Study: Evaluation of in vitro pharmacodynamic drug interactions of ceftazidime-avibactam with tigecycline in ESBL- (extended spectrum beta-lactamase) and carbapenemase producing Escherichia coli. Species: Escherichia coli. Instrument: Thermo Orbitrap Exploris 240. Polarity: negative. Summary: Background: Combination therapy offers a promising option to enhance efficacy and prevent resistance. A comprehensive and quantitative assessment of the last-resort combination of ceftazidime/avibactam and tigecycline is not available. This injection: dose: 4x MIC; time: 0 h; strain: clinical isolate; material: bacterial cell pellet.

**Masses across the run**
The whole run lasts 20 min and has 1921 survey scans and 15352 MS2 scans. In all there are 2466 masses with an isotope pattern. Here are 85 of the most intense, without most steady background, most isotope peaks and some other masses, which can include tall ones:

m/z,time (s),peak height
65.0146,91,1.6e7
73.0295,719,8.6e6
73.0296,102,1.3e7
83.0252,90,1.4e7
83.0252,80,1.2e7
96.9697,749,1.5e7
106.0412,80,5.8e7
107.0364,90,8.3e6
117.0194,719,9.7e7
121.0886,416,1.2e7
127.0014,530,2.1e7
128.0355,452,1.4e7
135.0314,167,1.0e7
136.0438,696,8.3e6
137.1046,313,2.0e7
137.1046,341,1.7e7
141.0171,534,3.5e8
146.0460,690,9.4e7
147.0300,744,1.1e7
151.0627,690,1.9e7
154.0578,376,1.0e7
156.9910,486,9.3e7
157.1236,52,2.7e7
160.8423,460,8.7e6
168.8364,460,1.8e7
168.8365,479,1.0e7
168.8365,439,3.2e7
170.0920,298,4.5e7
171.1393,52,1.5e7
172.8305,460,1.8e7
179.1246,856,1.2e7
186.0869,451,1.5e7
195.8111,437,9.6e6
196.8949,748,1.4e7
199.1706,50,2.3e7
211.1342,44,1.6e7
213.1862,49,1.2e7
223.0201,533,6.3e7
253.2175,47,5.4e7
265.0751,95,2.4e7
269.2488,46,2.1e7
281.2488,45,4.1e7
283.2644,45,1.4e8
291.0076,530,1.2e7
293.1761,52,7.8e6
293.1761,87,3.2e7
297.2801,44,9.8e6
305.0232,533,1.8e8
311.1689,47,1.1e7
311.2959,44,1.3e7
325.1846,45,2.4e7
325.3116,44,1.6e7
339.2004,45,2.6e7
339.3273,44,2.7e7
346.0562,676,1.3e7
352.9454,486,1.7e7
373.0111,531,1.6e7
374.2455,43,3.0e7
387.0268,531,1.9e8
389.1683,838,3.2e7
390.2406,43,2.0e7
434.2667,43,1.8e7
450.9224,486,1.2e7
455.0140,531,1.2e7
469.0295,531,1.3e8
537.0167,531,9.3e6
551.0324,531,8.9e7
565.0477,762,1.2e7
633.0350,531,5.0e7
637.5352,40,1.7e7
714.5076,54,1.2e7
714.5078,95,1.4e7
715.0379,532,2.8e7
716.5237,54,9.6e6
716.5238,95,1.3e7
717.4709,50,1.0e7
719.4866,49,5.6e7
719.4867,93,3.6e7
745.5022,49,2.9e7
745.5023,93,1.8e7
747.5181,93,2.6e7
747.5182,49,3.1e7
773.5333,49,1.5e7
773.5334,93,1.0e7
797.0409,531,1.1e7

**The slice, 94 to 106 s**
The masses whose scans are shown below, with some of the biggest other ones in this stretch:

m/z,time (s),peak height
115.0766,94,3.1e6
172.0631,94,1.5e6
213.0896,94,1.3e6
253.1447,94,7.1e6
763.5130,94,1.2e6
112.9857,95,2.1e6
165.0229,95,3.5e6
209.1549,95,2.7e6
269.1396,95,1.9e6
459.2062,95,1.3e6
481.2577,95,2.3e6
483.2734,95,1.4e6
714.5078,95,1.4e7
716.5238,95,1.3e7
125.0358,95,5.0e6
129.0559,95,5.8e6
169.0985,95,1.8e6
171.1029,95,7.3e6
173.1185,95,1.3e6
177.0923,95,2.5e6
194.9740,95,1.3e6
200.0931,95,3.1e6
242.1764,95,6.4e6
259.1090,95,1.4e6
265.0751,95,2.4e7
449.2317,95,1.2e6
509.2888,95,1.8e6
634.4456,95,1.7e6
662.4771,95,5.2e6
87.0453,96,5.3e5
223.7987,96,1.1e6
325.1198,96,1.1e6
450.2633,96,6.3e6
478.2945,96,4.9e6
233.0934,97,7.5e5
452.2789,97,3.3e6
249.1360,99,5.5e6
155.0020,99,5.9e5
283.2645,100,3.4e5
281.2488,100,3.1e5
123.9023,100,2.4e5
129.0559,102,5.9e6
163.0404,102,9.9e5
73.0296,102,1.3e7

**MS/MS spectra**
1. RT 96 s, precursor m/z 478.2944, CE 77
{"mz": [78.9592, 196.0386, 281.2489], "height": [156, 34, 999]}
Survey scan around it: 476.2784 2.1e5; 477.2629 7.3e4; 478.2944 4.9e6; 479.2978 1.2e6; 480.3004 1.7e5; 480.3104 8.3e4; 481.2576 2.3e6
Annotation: Level 3: LPE 18:1 | C23H46NO7P | [M-H]-.
Assigned peaks:
  78.9592 O3P-
  281.2489 C18H33O2-

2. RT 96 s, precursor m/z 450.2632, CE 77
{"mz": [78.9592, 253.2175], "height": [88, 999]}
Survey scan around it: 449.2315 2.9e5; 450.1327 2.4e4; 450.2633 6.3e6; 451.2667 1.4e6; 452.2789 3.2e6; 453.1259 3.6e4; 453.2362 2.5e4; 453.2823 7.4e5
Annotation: [M-H]- of LPE 16:1, C21H42NO7P (rule-based lipid annotation).
Assigned peaks:
  78.9592 O3P-
  253.2175 C16H29O2-

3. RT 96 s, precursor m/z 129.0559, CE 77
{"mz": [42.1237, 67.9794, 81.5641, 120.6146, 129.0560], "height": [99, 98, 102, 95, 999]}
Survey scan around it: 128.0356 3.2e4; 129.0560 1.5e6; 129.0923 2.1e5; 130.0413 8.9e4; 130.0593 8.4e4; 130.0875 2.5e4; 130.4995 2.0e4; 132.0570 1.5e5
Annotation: Ion formula C6H9O3-; adduct and structure open. A better scan would help confirm this.

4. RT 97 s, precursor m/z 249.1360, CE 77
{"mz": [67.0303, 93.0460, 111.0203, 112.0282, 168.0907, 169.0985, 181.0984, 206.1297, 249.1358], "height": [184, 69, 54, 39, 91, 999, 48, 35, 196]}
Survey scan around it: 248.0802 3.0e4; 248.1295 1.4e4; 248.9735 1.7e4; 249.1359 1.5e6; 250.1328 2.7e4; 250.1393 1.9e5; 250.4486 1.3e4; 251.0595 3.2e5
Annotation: Tentatively Cyclo(histidyl-leucyl), CC(C)CC1NC(=O)C(Cc2cnc[nH]2)NC1=O or a related isomer (C12H18N4O2, [M-H]-). Estimated probability 0.67. Likely class: Carboxylic acids and derivatives.
Assigned peaks:
  67.0303 C3H3N2-
  93.0460 C5H5N2-
  111.0203 C4H3N2O2-
  169.0985 C8H13N2O2- loss of C4H4N2
  181.0984 C9H13N2O2- loss of C3H4N2
  249.1358 precursor

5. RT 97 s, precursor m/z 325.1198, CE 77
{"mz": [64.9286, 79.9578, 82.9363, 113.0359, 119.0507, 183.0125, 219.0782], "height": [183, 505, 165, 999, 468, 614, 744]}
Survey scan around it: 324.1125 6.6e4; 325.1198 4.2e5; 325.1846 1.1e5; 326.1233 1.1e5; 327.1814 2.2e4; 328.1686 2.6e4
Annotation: Tentative composition C18H17N2O4-. A better scan would help confirm this. Estimated probability 0.73.
Assigned peaks:
  113.0359 C4H5N2O2-
  119.0507 C8H7O-
  219.0782 C11H11N2O3-
Structure candidates for C18H18N2O4 [M-H]-, most likely first:
  O=C1NC(Cc2ccc(O)cc2)C(=O)NC1Cc1ccc(O)cc1, p=0.28
  none of these, p=0.72

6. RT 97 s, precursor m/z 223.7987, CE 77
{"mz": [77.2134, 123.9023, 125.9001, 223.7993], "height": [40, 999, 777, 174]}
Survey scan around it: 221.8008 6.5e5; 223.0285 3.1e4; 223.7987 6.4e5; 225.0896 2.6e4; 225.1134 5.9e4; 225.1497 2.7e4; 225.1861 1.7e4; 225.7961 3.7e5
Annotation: Reads as inorganic or metal-containing ion. A better scan would help confirm this. Estimated probability 0.78.

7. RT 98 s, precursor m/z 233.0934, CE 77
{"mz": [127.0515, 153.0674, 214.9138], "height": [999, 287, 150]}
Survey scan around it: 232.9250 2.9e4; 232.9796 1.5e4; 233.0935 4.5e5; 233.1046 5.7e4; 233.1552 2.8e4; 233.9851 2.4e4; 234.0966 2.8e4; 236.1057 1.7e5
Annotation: Tentative composition C12H13N2O3-. Estimated probability 0.70.
Assigned peaks:
  127.0515 C5H7N2O2-
  153.0674 C7H9N2O2- loss of C5H4O
Structure candidates for C12H14N2O3 [M-H]-, most likely first:
  cyclo(L-Tyr-Ala), CC1NC(=O)C(Cc2ccc(O)cc2)NC1=O, p=0.48
  none of these, p=0.52

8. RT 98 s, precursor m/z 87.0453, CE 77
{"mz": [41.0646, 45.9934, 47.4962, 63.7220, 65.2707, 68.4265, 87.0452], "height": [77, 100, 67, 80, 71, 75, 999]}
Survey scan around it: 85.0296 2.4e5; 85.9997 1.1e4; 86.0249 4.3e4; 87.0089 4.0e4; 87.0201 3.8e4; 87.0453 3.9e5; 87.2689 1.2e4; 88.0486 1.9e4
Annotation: Tentative composition C4H7O2-. A better scan would help confirm this.

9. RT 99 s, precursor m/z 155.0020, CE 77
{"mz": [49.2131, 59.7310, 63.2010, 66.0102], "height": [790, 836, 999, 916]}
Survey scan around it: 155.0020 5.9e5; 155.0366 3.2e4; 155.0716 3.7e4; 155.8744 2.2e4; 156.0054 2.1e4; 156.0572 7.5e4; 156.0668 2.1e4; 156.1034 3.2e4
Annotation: Tentative composition C3H7O5S-. A better scan would help confirm this. Much of the strong signal is not assigned to this ion.

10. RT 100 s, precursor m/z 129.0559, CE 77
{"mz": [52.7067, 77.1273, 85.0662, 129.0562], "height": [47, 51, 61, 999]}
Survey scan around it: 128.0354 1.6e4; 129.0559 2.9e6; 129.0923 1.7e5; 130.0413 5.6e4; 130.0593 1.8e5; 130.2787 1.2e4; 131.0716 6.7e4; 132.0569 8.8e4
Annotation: Ion formula C6H9O3-; adduct and structure open. A better scan would help confirm this.

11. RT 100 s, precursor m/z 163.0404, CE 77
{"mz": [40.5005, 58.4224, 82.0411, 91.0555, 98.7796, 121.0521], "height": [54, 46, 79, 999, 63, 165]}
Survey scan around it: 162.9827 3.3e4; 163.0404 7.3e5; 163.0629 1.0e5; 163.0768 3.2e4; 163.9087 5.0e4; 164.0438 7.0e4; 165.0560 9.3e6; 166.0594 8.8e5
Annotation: [M-H]- of C9H8O3; best candidate, uncertain: Phenylpyruvic acid, O=C(O)C(=O)Cc1ccccc1. Estimated probability 0.59. Likely class: Benzene and substituted derivatives.
Assigned peaks:
  91.0555 C7H7- loss of C2O3
Structure candidates for C9H8O3 [M-H]-, most likely first:
  Phenylpyruvic acid, O=C(O)C(=O)Cc1ccccc1, p=0.59
  3-hydroxy-7-methyl-3H-2-benzofuran-1-one, Cc1cccc2c1C(=O)OC2O, p=0.03
  none of these, p=0.38

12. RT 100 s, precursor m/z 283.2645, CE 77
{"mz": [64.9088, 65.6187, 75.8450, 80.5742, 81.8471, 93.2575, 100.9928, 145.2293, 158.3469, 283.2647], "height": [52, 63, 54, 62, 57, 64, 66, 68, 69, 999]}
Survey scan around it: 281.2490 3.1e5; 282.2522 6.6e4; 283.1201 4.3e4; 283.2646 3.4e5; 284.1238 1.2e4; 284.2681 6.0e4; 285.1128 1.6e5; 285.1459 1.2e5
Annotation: Tentative composition C18H35O2-. A better scan would help confirm this.

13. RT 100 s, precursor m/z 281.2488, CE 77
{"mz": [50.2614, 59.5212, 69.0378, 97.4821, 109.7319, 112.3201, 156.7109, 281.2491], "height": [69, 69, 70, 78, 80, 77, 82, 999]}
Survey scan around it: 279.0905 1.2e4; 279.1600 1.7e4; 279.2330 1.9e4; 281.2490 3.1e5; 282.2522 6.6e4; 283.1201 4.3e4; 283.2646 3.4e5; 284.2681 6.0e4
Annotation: Ion formula C18H33O2-; adduct and structure open. A better scan would help confirm this.

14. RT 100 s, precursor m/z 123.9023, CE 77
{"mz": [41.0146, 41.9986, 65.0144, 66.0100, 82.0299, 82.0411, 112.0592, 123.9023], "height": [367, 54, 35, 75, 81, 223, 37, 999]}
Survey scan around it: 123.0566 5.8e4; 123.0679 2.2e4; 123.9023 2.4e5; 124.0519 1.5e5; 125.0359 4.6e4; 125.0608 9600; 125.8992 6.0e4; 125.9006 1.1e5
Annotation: Formula: undetermined. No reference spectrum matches.

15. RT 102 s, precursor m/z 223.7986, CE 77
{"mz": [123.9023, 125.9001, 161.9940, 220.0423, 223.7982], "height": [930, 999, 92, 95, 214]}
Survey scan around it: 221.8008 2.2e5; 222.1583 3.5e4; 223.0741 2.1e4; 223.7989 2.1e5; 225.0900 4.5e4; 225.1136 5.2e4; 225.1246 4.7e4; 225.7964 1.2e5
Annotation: Reads as inorganic or metal-containing ion. Estimated probability 0.65.

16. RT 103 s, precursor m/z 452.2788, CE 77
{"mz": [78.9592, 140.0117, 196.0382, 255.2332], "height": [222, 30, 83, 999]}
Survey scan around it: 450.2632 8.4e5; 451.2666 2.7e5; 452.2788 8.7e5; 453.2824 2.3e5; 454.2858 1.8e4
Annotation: LPE 16:0, C21H44NO7P, [M-H]-; lysophosphatidylethanolamine by its class-specific fragments.
Assigned peaks:
  78.9592 O3P-
  196.0382 C5H11NO5P-
  255.2332 C16H31O2-

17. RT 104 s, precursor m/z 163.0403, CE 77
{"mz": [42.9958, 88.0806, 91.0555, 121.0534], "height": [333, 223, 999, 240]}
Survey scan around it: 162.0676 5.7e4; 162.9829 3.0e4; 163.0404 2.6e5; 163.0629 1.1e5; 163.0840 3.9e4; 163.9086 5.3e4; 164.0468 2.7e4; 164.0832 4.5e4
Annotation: Ion C9H7O3-, likely [M-H]- of C9H8O3; structure open. A better scan would help confirm this. Estimated probability 0.81.
Assigned peaks:
  91.0555 C7H7- loss of C2O3
Structure candidates for C9H8O3 [M-H]-, most likely first:
  Phenylpyruvic acid, O=C(O)C(=O)Cc1ccccc1, p=0.32
  4-oxatricyclo[5.2.1.02,6]dec-1-ene-3,5-dione, O=C1OC(=O)C2C1=C1CCC2C1, p=0.06
  none of these, p=0.62

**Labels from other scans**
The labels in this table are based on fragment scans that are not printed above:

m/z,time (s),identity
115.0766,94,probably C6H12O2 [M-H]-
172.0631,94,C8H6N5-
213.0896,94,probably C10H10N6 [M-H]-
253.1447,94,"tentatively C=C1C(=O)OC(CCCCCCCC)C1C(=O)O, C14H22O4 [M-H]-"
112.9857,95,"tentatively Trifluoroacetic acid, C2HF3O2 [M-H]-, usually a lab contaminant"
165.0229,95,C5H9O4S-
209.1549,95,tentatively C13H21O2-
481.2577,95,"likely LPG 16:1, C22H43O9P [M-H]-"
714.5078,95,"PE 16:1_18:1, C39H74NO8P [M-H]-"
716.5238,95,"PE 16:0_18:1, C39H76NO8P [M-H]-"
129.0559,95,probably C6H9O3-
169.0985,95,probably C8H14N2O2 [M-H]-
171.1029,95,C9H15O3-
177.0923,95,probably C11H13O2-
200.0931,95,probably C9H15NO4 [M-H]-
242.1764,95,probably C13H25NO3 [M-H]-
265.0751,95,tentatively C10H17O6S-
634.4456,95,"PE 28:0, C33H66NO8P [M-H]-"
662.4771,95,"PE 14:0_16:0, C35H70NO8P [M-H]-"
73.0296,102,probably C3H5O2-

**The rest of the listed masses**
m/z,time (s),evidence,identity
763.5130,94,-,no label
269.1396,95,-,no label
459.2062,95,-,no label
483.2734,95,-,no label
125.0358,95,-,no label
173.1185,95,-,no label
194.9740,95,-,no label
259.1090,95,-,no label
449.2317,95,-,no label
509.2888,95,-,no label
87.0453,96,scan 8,tentatively C4H7O2-
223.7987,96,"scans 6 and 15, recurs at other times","probably an inorganic or metal-containing ion (perhaps background, or a peak's tail)"
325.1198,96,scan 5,tentatively C18H17N2O4-
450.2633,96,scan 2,"LPE 16:1, C21H42NO7P [M-H]-"
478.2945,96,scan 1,"LPE 18:1, C23H46NO7P [M-H]-"
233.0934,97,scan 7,tentatively C12H13N2O3-
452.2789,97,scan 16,"LPE 16:0, C21H44NO7P [M-H]-"
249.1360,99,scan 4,"tentatively Cyclo(histidyl-leucyl) or an isomer, C12H18N4O2 [M-H]-"
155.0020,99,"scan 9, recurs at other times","tentatively C3H7O5S- (the spectrum may be mixed) (perhaps background, or a peak's tail)"
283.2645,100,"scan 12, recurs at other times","tentatively C18H35O2- (perhaps background, or a peak's tail)"
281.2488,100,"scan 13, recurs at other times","probably C18H33O2- (perhaps background, or a peak's tail)"
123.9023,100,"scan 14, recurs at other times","no label (perhaps background, or a peak's tail)"
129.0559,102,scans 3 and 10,probably C6H9O3-
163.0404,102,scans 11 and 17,"tentatively Phenylpyruvic acid, C9H8O3 [M-H]-"